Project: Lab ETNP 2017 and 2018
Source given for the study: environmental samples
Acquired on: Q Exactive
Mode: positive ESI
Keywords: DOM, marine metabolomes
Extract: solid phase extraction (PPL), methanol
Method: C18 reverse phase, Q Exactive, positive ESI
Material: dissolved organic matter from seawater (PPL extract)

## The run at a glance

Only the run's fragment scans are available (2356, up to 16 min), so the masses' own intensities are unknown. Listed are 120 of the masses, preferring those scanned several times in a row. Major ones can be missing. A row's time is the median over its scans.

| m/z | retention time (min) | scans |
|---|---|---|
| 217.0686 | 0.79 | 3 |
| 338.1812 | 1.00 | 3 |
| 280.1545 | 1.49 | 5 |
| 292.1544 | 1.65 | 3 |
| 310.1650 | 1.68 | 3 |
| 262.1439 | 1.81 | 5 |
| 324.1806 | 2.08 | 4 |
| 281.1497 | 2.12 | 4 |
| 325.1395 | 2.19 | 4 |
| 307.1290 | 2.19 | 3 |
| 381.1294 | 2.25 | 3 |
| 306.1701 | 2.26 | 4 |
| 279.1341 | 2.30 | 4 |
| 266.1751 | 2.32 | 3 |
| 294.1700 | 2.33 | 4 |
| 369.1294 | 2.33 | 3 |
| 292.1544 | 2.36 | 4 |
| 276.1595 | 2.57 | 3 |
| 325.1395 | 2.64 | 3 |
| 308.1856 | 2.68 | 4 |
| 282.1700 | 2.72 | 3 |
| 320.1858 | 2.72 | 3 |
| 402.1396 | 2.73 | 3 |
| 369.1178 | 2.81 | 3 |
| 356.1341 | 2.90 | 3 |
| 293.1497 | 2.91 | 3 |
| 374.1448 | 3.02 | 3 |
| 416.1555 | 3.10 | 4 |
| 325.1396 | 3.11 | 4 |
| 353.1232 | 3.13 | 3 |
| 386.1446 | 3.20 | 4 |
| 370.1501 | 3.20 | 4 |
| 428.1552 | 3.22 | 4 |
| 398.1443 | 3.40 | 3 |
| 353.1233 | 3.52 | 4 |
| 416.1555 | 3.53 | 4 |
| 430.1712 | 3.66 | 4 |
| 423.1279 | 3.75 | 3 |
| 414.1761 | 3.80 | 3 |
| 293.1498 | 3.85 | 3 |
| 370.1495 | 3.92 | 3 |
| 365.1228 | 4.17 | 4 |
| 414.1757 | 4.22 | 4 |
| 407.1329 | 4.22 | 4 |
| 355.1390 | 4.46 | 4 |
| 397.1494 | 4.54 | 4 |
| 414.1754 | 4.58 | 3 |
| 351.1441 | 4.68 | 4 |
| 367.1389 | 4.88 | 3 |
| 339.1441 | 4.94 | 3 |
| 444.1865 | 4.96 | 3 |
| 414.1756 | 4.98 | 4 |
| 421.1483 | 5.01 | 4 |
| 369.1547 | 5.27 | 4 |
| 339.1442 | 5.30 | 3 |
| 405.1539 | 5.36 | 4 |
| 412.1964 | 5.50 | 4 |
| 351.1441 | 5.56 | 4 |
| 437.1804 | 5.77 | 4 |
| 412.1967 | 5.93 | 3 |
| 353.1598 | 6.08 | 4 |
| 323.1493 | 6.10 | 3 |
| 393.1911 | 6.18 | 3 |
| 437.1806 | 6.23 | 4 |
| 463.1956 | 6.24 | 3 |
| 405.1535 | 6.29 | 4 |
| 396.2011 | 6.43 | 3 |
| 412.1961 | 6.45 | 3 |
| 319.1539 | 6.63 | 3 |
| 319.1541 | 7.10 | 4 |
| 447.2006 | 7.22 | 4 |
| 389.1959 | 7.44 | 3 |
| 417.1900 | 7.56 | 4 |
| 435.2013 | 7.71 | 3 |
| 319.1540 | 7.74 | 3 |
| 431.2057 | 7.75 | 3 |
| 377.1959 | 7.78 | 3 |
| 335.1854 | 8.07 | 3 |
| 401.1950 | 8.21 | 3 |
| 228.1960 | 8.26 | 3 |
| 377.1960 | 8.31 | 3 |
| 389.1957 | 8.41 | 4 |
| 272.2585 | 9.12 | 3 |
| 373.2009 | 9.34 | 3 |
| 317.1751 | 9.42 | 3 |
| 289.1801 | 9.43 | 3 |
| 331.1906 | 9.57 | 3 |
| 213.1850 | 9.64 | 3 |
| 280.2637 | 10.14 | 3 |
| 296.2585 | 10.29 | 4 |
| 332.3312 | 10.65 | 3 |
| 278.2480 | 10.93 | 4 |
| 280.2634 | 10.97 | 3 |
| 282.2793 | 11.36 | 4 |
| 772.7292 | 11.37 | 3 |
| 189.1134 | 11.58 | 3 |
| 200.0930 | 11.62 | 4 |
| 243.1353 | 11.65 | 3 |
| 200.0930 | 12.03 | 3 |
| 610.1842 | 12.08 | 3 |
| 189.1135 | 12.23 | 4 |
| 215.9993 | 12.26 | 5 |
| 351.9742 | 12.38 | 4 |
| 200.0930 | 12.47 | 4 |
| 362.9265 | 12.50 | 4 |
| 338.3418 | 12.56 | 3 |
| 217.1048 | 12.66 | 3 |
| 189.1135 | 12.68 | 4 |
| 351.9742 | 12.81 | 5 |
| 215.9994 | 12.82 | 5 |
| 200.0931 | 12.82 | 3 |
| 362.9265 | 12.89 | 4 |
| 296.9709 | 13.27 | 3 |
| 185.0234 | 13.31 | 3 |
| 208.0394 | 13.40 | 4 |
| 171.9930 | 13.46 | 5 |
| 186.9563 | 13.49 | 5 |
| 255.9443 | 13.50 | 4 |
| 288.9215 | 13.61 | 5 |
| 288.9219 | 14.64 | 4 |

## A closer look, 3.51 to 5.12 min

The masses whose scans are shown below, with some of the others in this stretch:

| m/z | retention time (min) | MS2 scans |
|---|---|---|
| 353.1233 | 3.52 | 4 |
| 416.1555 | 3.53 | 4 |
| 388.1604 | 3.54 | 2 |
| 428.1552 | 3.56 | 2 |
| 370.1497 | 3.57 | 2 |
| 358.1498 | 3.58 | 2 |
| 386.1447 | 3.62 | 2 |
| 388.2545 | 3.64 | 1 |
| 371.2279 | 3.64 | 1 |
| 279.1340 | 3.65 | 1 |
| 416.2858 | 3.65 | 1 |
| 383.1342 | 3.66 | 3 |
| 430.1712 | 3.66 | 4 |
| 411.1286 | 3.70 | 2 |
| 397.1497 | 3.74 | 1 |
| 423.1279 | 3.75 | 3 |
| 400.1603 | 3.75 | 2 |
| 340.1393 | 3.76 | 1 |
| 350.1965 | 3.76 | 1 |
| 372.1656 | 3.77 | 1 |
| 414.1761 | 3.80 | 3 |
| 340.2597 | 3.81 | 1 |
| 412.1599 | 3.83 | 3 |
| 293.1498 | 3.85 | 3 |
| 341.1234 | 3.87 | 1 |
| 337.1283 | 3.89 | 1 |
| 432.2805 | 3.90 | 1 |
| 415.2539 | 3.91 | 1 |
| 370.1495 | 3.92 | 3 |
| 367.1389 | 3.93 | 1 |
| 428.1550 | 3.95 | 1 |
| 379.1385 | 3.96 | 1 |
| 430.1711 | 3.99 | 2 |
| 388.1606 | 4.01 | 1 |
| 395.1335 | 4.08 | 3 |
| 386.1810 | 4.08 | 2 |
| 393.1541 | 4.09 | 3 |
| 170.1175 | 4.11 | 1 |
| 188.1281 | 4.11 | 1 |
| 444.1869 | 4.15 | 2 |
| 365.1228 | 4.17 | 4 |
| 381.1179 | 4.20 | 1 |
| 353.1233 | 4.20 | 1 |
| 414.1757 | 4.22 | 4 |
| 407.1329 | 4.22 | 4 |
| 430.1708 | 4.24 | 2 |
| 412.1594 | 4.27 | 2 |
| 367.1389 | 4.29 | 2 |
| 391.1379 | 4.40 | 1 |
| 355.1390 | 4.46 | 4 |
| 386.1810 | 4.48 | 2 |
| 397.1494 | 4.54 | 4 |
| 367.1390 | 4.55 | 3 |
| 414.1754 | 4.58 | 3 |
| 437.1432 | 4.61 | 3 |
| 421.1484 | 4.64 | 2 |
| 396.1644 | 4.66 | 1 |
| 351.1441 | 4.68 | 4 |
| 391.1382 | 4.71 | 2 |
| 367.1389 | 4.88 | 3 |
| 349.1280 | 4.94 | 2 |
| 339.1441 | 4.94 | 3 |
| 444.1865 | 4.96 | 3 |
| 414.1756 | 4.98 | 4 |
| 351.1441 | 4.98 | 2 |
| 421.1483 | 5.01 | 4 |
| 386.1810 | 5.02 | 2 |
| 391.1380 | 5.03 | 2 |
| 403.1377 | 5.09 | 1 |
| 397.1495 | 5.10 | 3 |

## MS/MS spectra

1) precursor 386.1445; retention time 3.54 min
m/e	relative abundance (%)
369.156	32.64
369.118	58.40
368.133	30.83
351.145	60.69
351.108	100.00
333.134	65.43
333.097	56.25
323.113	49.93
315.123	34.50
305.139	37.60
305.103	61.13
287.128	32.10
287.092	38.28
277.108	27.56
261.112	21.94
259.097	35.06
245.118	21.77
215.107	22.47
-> C17H24NO9+; most likely C17H20O9 as [M+NH4]+. No structure assigned. Estimated probability 0.95.
Peak formulas, by exact mass: m/z 215.107 C14H15O2+; m/z 245.118 C15H17O3+; m/z 259.097 C15H15O4+; m/z 261.112 C15H17O4+; m/z 277.108 C15H17O5+; m/z 287.092 C16H15O5+; m/z 305.103 C16H17O6+; m/z 323.113 C16H19O7+ (loss of CH5NO2); m/z 333.097 C17H17O7+ (loss of 2 H2O + NH3); m/z 351.108 C17H19O8+ (loss of H2O + NH3); m/z 369.118 C17H21O9+ (loss of NH3)

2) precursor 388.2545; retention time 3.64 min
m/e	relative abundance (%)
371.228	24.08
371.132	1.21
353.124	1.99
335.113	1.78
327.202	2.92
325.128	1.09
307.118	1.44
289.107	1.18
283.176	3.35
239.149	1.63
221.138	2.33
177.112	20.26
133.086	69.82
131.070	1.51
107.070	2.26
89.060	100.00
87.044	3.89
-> Octaethylene glycol, OCCOCCOCCOCCOCCOCCOCCOCCO; C16H34O9, [M+NH4]+. No standard was run. Estimated probability 0.91. Likely class: Organooxygen compounds.
Peak formulas, by exact mass: m/z 89.060 C4H9O2+ from *CCOCCO; m/z 133.086 C6H13O3+ from *CCOCCOCCO; m/z 177.112 C8H17O4+ from *CCOCCOCCOCCO; m/z 371.228 C16H35O9+ (loss of NH3)
Structure candidates for C16H34O9 [M+NH4]+, most likely first: Octaethylene glycol, OCCOCCOCCOCCOCCOCCOCCOCCO 91%; not listed 9%

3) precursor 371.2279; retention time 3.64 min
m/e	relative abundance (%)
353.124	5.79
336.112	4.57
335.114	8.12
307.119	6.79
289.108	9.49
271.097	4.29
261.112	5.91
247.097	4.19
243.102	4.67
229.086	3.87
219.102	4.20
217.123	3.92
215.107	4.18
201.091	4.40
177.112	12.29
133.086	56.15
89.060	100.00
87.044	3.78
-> Comes out with scan 2, and together they fit one molecule, C16H34O9, as [M+NH4]+ there and [M+H]+ here. [M+H]+ of C16H34O9; best candidate, uncertain: Octaethylene glycol, OCCOCCOCCOCCOCCOCCOCCOCCO. Estimated probability 0.64.
Peak formulas, by exact mass: m/z 89.060 C4H9O2+; m/z 133.086 C6H13O3+; m/z 177.112 C8H17O4+; m/z 201.091 C13H13O2+
Structure candidates for C16H34O9 [M+H]+, most likely first: Octaethylene glycol, OCCOCCOCCOCCOCCOCCOCCOCCO 64%; not listed 36%

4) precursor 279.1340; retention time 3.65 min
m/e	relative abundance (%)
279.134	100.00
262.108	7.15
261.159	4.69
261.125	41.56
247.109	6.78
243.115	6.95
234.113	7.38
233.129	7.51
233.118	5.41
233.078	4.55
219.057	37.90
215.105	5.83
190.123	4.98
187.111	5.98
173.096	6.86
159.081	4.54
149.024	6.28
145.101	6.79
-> Composition C14H19N2O4+; not identified further. This scan alone may not settle the call.

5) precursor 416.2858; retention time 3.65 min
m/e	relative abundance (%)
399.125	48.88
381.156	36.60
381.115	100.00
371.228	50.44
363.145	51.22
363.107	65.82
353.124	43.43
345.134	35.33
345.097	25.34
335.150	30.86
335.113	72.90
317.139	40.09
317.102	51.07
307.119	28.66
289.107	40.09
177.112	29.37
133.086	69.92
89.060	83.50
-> Composition C18H42NO9+; not identified further. This scan alone may not settle the call. Some main peaks are unassigned, so the spectrum may be mixed.

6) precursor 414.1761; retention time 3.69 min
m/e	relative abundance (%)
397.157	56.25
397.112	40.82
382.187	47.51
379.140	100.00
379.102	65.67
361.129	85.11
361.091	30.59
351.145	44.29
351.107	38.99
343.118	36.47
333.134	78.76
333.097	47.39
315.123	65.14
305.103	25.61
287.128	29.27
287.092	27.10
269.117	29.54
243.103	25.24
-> C19H28NO9+; most likely C19H24O9 as [M+NH4]+. No structure assigned. Estimated probability 0.97.
Peak formulas, by exact mass: m/z 269.117 C17H17O3+; m/z 287.092 C16H15O5+; m/z 287.128 C17H19O4+; m/z 305.103 C16H17O6+; m/z 315.123 C18H19O5+; m/z 333.097 C17H17O7+; m/z 333.134 C18H21O6+; m/z 343.118 C19H19O6+; m/z 351.107 C17H19O8+; m/z 351.145 C18H23O7+ (loss of CH5NO2); m/z 361.129 C19H21O7+ (loss of 2 H2O + NH3); m/z 379.140 C19H23O8+ (loss of H2O + NH3)

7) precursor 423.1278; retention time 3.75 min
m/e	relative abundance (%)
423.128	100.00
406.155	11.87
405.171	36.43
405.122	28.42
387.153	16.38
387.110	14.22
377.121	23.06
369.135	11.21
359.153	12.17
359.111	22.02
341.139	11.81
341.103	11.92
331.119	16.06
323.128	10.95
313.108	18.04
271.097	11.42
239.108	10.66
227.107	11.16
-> Not annotated.

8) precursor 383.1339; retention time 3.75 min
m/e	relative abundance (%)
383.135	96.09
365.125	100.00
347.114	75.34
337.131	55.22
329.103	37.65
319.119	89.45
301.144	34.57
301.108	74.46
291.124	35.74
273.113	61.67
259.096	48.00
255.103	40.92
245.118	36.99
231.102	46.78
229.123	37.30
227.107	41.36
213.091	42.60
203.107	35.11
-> C18H23O9+; most likely C18H22O9 as [M+H]+. No structure assigned. Estimated probability 0.93.
Peak formulas, by exact mass: m/z 203.107 C13H15O2+; m/z 213.091 C14H13O2+; m/z 227.107 C15H15O2+; m/z 229.123 C15H17O2+; m/z 231.102 C14H15O3+; m/z 245.118 C15H17O3+; m/z 259.096 C15H15O4+; m/z 273.113 C16H17O4+; m/z 291.124 C16H19O5+ (loss of C2H4O4); m/z 301.108 C17H17O5+; m/z 329.103 C18H17O6+ (loss of 3 H2O); m/z 383.135 C18H23O9+ precursor

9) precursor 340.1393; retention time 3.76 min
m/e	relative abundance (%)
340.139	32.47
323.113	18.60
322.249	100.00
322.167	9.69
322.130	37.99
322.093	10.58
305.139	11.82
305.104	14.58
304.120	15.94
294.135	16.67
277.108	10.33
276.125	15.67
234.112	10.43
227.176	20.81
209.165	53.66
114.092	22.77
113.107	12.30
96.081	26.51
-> Composition C16H22NO7+; not identified further. This ion alone may not settle the call.

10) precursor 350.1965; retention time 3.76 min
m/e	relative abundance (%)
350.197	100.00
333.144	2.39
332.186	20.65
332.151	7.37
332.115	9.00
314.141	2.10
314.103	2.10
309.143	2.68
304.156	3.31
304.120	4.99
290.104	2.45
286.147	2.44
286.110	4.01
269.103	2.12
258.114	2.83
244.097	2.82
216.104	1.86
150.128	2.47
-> Losses from the precursor: H2O to 332.186. By mass alone: 150.128 C10H16N+.

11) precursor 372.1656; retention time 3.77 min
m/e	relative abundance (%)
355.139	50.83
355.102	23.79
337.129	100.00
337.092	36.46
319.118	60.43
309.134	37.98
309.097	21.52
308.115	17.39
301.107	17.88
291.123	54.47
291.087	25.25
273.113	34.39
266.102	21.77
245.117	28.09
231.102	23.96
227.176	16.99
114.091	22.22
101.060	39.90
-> Composition C17H26NO8+; not identified further. Estimated probability 1.00.
Peak formulas, by exact mass: m/z 101.060 C5H9O2+; m/z 231.102 C14H15O3+; m/z 245.117 C15H17O3+; m/z 266.102 C13H16NO5+; m/z 273.113 C16H17O4+; m/z 291.087 C15H15O6+; m/z 291.123 C16H19O5+; m/z 301.107 C17H17O5+; m/z 309.097 C15H17O7+; m/z 309.134 C16H21O6+ (loss of CH5NO2); m/z 319.118 C17H19O6+ (loss of 2 H2O + NH3); m/z 337.129 C17H21O7+ (loss of H2O + NH3); m/z 355.139 C17H23O8+ (loss of NH3)

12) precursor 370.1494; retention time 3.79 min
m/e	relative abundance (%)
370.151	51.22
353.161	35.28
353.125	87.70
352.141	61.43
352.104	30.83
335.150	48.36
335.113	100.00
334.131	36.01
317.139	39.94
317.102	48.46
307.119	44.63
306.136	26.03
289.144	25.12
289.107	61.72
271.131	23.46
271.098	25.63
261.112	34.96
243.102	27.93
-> Composition C17H24NO8+; not identified further. Estimated probability 1.00.
Peak formulas, by exact mass: m/z 243.102 C15H15O3+; m/z 261.112 C15H17O4+; m/z 289.107 C16H17O5+; m/z 307.119 C16H19O6+ (loss of CH5NO2); m/z 317.102 C17H17O6+ (loss of 2 H2O + NH3); m/z 335.113 C17H19O7+ (loss of H2O + NH3); m/z 370.151 C17H24NO8+ precursor

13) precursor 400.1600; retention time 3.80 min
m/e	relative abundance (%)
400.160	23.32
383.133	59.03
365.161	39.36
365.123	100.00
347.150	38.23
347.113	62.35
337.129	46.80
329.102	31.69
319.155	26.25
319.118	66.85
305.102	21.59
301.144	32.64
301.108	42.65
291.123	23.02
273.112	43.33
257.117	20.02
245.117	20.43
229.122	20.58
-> C18H26NO9+; most likely C18H22O9 as [M+NH4]+. No structure assigned. Estimated probability 0.98.
Peak formulas, by exact mass: m/z 229.122 C15H17O2+; m/z 245.117 C15H17O3+; m/z 257.117 C16H17O3+; m/z 273.112 C16H17O4+; m/z 291.123 C16H19O5+; m/z 301.108 C17H17O5+; m/z 305.102 C16H17O6+; m/z 319.118 C17H19O6+; m/z 329.102 C18H17O6+; m/z 337.129 C17H21O7+ (loss of CH5NO2); m/z 347.113 C18H19O7+ (loss of 2 H2O + NH3); m/z 365.123 C18H21O8+ (loss of H2O + NH3); m/z 400.160 C18H26NO9+ precursor

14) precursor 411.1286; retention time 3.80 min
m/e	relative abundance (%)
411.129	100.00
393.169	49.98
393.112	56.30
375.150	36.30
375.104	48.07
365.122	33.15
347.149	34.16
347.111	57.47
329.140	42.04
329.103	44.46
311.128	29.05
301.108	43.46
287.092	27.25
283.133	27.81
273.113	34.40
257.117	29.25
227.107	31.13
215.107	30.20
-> C19H23O10+; most likely C19H22O10 as [M+H]+. No structure assigned. Estimated probability 0.85.
Peak formulas, by exact mass: m/z 215.107 C14H15O2+; m/z 227.107 C15H15O2+; m/z 257.117 C16H17O3+; m/z 273.113 C16H17O4+; m/z 287.092 C16H15O5+; m/z 301.108 C17H17O5+; m/z 329.103 C18H17O6+; m/z 411.129 C19H23O10+ precursor

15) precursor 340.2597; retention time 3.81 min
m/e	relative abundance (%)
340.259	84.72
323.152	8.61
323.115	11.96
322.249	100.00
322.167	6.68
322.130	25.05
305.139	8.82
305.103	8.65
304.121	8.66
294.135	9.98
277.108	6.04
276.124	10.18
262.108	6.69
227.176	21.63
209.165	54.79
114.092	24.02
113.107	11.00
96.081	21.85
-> [M+H]+ of C18H33N3O3; best candidate, uncertain: O=C1CCCCCNC(=O)CCCCCNC(=O)CCCCCN1. Estimated probability 0.66. Likely class: Lactams.
Peak formulas, by exact mass: m/z 96.081 C6H10N+; m/z 113.107 C6H13N2+; m/z 114.092 C6H12NO+; m/z 209.165 C12H21N2O+; m/z 227.176 C12H23N2O2+; m/z 322.249 C18H32N3O2+ (loss of H2O); m/z 340.259 C18H34N3O3+ precursor
Structure candidates, most likely first: O=C1CCCCCNC(=O)CCCCCNC(=O)CCCCCN1 as [M+H]+ 66%; 6-[6-(6-aminohexanoylamino)hexanoylamino]hexanoic acid, NCCCCCC(=O)NCCCCCC(=O)NCCCCCC(=O)O as [M+H-H2O]+ 3%; not listed 31%

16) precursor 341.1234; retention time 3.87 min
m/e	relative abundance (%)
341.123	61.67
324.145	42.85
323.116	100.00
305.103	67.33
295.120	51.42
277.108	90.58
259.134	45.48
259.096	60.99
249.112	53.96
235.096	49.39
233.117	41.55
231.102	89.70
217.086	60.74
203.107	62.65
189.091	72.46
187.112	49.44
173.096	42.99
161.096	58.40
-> C16H21O8+; most likely C16H20O8 as [M+H]+. No structure assigned. Estimated probability 0.95.
Peak formulas, by exact mass: m/z 161.096 C11H13O+; m/z 173.096 C12H13O+; m/z 187.112 C13H15O+; m/z 189.091 C12H13O2+; m/z 203.107 C13H15O2+; m/z 217.086 C13H13O3+; m/z 231.102 C14H15O3+; m/z 233.117 C14H17O3+; m/z 249.112 C14H17O4+ (loss of C2H4O4); m/z 259.096 C15H15O4+; m/z 277.108 C15H17O5+ (loss of CH2O2 + H2O); m/z 341.123 C16H21O8+ precursor

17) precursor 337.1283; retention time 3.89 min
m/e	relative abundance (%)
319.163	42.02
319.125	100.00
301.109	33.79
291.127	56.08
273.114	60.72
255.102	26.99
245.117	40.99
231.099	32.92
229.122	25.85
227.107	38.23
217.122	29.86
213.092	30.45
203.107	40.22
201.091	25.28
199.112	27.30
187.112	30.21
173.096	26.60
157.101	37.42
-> Losses from the precursor: CH2O2 + H2O to 273.114. By mass alone: 157.101 C12H13+.

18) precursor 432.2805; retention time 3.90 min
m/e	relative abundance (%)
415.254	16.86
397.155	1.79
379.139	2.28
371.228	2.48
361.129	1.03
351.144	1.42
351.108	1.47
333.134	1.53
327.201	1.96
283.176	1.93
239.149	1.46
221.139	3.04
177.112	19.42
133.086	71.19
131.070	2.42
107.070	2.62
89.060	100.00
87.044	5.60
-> Likely Nonaethylene glycol, OCCOCCOCCOCCOCCOCCOCCOCCOCCO (C18H38O10, [M+NH4]+). Estimated probability 0.88. Likely class: Organooxygen compounds.
Peak formulas, by exact mass: m/z 87.044 C4H7O2+; m/z 89.060 C4H9O2+ from *CCOCCO; m/z 133.086 C6H13O3+ from *CCOCCOCCO; m/z 177.112 C8H17O4+ from *CCOCCOCCOCCO; m/z 415.254 C18H39O10+ (loss of NH3)
Structure candidates for C18H38O10 [M+NH4]+, most likely first: Nonaethylene glycol, OCCOCCOCCOCCOCCOCCOCCOCCOCCO 88%; not listed 12%

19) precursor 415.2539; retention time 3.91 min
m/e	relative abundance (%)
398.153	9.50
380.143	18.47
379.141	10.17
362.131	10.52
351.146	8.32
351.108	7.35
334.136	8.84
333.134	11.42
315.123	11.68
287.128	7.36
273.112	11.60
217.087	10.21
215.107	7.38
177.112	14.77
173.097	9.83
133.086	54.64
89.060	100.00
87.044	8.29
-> Appears at about the same time as scan 18, and the two masses fit one molecule, C18H38O10, as [M+NH4]+ there and [M+H]+ here. Without that clue: By mass alone: 133.086 C6H13O3+, 89.060 C4H9O2+, 87.044 C4H7O2+. Commonly read as 133.086 (polyethylene glycol unit), 89.060 (polyethylene glycol unit), though other structures fit. Tentative formulas, best first: C18H39O10+ 0.33.

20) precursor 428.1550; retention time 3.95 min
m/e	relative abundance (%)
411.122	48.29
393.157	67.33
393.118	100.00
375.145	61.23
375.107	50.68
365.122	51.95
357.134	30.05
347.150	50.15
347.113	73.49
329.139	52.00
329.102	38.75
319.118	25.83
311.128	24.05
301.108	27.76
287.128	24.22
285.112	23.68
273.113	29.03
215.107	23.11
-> C19H26NO10+; most likely C19H22O10 as [M+NH4]+. No structure assigned. Estimated probability 0.88.
Peak formulas, by exact mass: m/z 215.107 C14H15O2+; m/z 273.113 C16H17O4+; m/z 285.112 C17H17O4+; m/z 287.128 C17H19O4+; m/z 301.108 C17H17O5+; m/z 319.118 C17H19O6+; m/z 329.102 C18H17O6+; m/z 347.113 C18H19O7+; m/z 365.122 C18H21O8+ (loss of CH5NO2); m/z 375.107 C19H19O8+ (loss of 2 H2O + NH3); m/z 393.118 C19H21O9+ (loss of H2O + NH3)

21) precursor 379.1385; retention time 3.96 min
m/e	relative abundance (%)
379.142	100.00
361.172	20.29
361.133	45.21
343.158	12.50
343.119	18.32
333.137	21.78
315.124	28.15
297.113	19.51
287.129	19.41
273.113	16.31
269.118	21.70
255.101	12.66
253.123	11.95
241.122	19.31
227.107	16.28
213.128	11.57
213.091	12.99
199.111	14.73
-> Not annotated.

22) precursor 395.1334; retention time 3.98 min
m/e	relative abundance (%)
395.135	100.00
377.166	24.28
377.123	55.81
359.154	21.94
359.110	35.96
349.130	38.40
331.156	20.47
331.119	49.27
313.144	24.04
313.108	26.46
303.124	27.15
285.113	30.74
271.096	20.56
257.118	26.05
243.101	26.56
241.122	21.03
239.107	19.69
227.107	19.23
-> C19H23O9+; most likely C19H22O9 as [M+H]+. No structure assigned. Estimated probability 0.89.
Peak formulas, by exact mass: m/z 227.107 C15H15O2+; m/z 239.107 C16H15O2+; m/z 241.122 C16H17O2+; m/z 243.101 C15H15O3+; m/z 257.118 C16H17O3+; m/z 271.096 C16H15O4+; m/z 285.113 C17H17O4+; m/z 313.108 C18H17O5+; m/z 377.123 C19H21O8+ (loss of H2O); m/z 395.135 C19H23O9+ precursor

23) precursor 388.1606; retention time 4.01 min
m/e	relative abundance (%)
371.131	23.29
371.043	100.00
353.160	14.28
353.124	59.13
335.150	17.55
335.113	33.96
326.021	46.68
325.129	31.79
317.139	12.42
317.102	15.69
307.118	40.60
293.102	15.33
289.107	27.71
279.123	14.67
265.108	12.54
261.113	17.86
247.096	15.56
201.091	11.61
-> C17H26NO9+; most likely C17H22O9 as [M+NH4]+. No structure assigned. Estimated probability 0.96. Likely class: Prenol lipids.
Peak formulas, by exact mass: m/z 201.091 C13H13O2+; m/z 261.113 C15H17O4+; m/z 265.108 C14H17O5+; m/z 279.123 C15H19O5+; m/z 289.107 C16H17O5+; m/z 293.102 C15H17O6+; m/z 307.118 C16H19O6+; m/z 317.102 C17H17O6+; m/z 325.129 C16H21O7+ (loss of CH5NO2); m/z 335.113 C17H19O7+ (loss of 2 H2O + NH3); m/z 353.124 C17H21O8+ (loss of H2O + NH3)

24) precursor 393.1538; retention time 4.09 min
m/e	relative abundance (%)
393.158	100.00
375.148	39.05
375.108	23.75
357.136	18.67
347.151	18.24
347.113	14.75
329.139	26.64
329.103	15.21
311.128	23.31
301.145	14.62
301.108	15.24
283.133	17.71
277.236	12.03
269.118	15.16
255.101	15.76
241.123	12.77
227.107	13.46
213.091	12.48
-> Losses from the precursor: C2H6O to 347.113, C6H12O6 to 213.091.

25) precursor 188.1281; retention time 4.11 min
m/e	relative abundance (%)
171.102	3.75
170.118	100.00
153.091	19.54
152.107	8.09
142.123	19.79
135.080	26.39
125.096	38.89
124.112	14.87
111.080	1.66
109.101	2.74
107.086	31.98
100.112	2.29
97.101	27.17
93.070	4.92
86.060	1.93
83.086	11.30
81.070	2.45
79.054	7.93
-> [M+H]+ of C9H17NO3; best candidate, uncertain: 9-amino-9-oxononanoic acid, NC(=O)CCCCCCCC(=O)O. Estimated probability 0.53. Likely class: Fatty Acyls.
Peak formulas, by exact mass: m/z 79.054 C6H7+; m/z 83.086 C6H11+; m/z 93.070 C7H9+; m/z 97.101 C7H13+ (loss of C2H5NO3); m/z 107.086 C8H11+; m/z 124.112 C8H14N+ (loss of CH2O2 + H2O); m/z 125.096 C8H13O+ (loss of CH5NO2); m/z 135.080 C9H11O+ (loss of 2 H2O + NH3); m/z 142.123 C8H16NO+ (loss of CH2O2); m/z 152.107 C9H14NO+ (loss of 2 H2O); m/z 153.091 C9H13O2+ (loss of H2O + NH3); m/z 170.118 C9H16NO2+ (loss of H2O)
Structure candidates for C9H17NO3 [M+H]+, most likely first: 9-amino-9-oxononanoic acid, NC(=O)CCCCCCCC(=O)O 53%; 8-amino-7-oxononanoic acid, CC(N)C(=O)CCCCCC(=O)O 7%; 8-amino-2-methyl-8-oxooctanoic acid, CC(CCCCCC(N)=O)C(=O)O 5%; not listed 35%

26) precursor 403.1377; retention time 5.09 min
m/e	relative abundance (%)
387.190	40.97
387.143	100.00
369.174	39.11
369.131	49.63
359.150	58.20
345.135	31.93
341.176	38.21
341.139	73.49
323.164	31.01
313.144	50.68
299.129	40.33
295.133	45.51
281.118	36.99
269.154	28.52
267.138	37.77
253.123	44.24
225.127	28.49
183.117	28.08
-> Tentative formulas, best first: C21H23O8+ 0.21.

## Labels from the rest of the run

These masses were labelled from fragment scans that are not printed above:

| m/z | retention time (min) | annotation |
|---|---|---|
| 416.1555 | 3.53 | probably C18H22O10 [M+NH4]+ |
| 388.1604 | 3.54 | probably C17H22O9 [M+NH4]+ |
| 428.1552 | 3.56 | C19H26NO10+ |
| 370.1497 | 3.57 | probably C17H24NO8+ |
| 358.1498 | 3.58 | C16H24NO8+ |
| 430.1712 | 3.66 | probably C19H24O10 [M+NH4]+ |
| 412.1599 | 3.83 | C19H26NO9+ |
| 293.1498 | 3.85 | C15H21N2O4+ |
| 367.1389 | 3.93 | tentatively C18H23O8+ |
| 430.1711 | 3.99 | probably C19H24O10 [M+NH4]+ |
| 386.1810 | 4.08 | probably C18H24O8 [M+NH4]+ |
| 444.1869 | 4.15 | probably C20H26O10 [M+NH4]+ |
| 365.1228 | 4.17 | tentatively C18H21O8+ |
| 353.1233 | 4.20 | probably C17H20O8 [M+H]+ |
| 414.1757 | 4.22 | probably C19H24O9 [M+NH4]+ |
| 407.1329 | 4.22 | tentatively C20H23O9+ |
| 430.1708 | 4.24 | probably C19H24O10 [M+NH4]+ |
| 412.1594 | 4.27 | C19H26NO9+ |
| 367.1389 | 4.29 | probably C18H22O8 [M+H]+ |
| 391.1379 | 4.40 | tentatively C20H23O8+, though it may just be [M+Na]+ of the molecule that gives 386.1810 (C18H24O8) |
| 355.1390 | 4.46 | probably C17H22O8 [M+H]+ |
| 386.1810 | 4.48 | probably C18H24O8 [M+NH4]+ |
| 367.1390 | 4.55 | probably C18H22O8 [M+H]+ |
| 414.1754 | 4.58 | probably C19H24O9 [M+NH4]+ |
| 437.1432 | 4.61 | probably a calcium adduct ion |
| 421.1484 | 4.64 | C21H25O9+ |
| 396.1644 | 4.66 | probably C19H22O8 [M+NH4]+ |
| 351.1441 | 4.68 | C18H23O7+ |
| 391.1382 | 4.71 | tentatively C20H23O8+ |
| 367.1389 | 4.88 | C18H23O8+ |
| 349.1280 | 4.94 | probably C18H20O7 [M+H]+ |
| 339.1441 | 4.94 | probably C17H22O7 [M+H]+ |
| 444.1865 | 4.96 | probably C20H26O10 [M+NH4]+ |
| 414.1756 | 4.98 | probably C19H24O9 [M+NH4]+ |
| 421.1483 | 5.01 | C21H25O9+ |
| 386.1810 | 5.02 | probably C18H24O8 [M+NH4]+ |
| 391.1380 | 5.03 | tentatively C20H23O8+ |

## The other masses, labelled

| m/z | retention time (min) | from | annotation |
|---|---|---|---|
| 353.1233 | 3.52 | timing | probably [M+H-H2O]+ of the molecule that gives 388.1604 (C17H22O9) |
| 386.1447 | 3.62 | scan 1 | probably C17H20O9 [M+NH4]+ |
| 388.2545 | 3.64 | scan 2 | Octaethylene glycol, C16H34O9 [M+NH4]+, usually a lab contaminant |
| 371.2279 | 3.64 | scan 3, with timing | probably [M+H]+ of the molecule that gives 388.2545 (Octaethylene glycol), usually a lab contaminant |
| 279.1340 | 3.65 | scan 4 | probably C14H19N2O4+ |
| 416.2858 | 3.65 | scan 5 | probably C18H42NO9+ (the spectrum may be mixed) |
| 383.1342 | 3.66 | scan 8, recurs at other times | probably C18H22O9 [M+H]+ (perhaps background, or a peak's tail) |
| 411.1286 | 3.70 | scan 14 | probably C19H22O10 [M+H]+ |
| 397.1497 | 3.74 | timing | probably [M+H]+ of the molecule that gives 414.1761 (C19H24O9) |
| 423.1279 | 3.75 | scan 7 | unknown |
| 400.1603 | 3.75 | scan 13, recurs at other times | probably C18H22O9 [M+NH4]+ (perhaps background, or a peak's tail) |
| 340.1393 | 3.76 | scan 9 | probably C16H22NO7+ |
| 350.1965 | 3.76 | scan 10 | unknown |
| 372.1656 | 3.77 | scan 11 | C17H26NO8+ |
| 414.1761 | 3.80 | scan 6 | probably C19H24O9 [M+NH4]+ |
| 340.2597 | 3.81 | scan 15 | tentatively O=C1CCCCCNC(=O)CCCCCNC(=O)CCCCCN1, C18H33N3O3 [M+H]+, usually a lab contaminant |
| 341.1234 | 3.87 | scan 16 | probably C16H20O8 [M+H]+ |
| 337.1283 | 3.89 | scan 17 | unknown |
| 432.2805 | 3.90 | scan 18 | likely Nonaethylene glycol, C18H38O10 [M+NH4]+, usually a lab contaminant |
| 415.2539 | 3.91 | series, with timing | probably [M+H]+ of the molecule that gives 432.2805 (likely Nonaethylene glycol), usually a lab contaminant |
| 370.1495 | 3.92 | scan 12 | C17H24NO8+ |
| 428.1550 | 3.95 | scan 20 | probably C19H22O10 [M+NH4]+ |
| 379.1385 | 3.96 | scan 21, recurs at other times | unknown (perhaps background, or a peak's tail) |
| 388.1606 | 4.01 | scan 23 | probably C17H22O9 [M+NH4]+ |
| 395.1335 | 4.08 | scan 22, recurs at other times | probably C19H22O9 [M+H]+ (perhaps background, or a peak's tail) |
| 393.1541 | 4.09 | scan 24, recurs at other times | unknown (perhaps background, or a peak's tail) |
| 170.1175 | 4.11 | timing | probably [M+H-H2O]+ of the molecule that gives 188.1281 (tentatively 9-amino-9-oxononanoic acid) |
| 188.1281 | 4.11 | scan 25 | tentatively 9-amino-9-oxononanoic acid, C9H17NO3 [M+H]+ |
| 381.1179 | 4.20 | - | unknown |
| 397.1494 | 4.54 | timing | probably [M+H]+ of the molecule that gives 414.1754 (C19H24O9) |
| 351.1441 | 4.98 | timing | probably [M+H-H2O]+ of the molecule that gives 386.1810 (C18H24O8) |
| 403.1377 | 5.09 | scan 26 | unknown |
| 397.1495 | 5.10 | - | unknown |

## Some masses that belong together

- At 3.54 min, 2 masses probably come from one molecule, C17H22O9: 388.1604 [M+NH4]+ and 353.1233 [M+H-H2O]+.
- At 3.64 min, 2 masses probably come from one molecule, Octaethylene glycol (C16H34O9), usually a lab contaminant: 388.2545 [M+NH4]+ and 371.2279 [M+H]+.
- At 3.80 min, 2 masses probably come from one molecule, C19H24O9: 414.1761 [M+NH4]+ and 397.1497 [M+H]+.
- At 3.90 min, 2 masses probably come from one molecule, likely Nonaethylene glycol (C18H38O10), usually a lab contaminant: 432.2805 [M+NH4]+ and 415.2539 [M+H]+.
- At 4.11 min, 2 masses probably come from one molecule, tentatively 9-amino-9-oxononanoic acid (C9H17NO3): 188.1281 [M+H]+ and 170.1175 [M+H-H2O]+.
- At 4.58 min, 2 masses probably come from one molecule, C19H24O9: 414.1754 [M+NH4]+ and 397.1494 [M+H]+.
- At 5.02 min, 2 masses probably come from one molecule, C18H24O8: 386.1810 [M+NH4]+ and 351.1441 [M+H-H2O]+.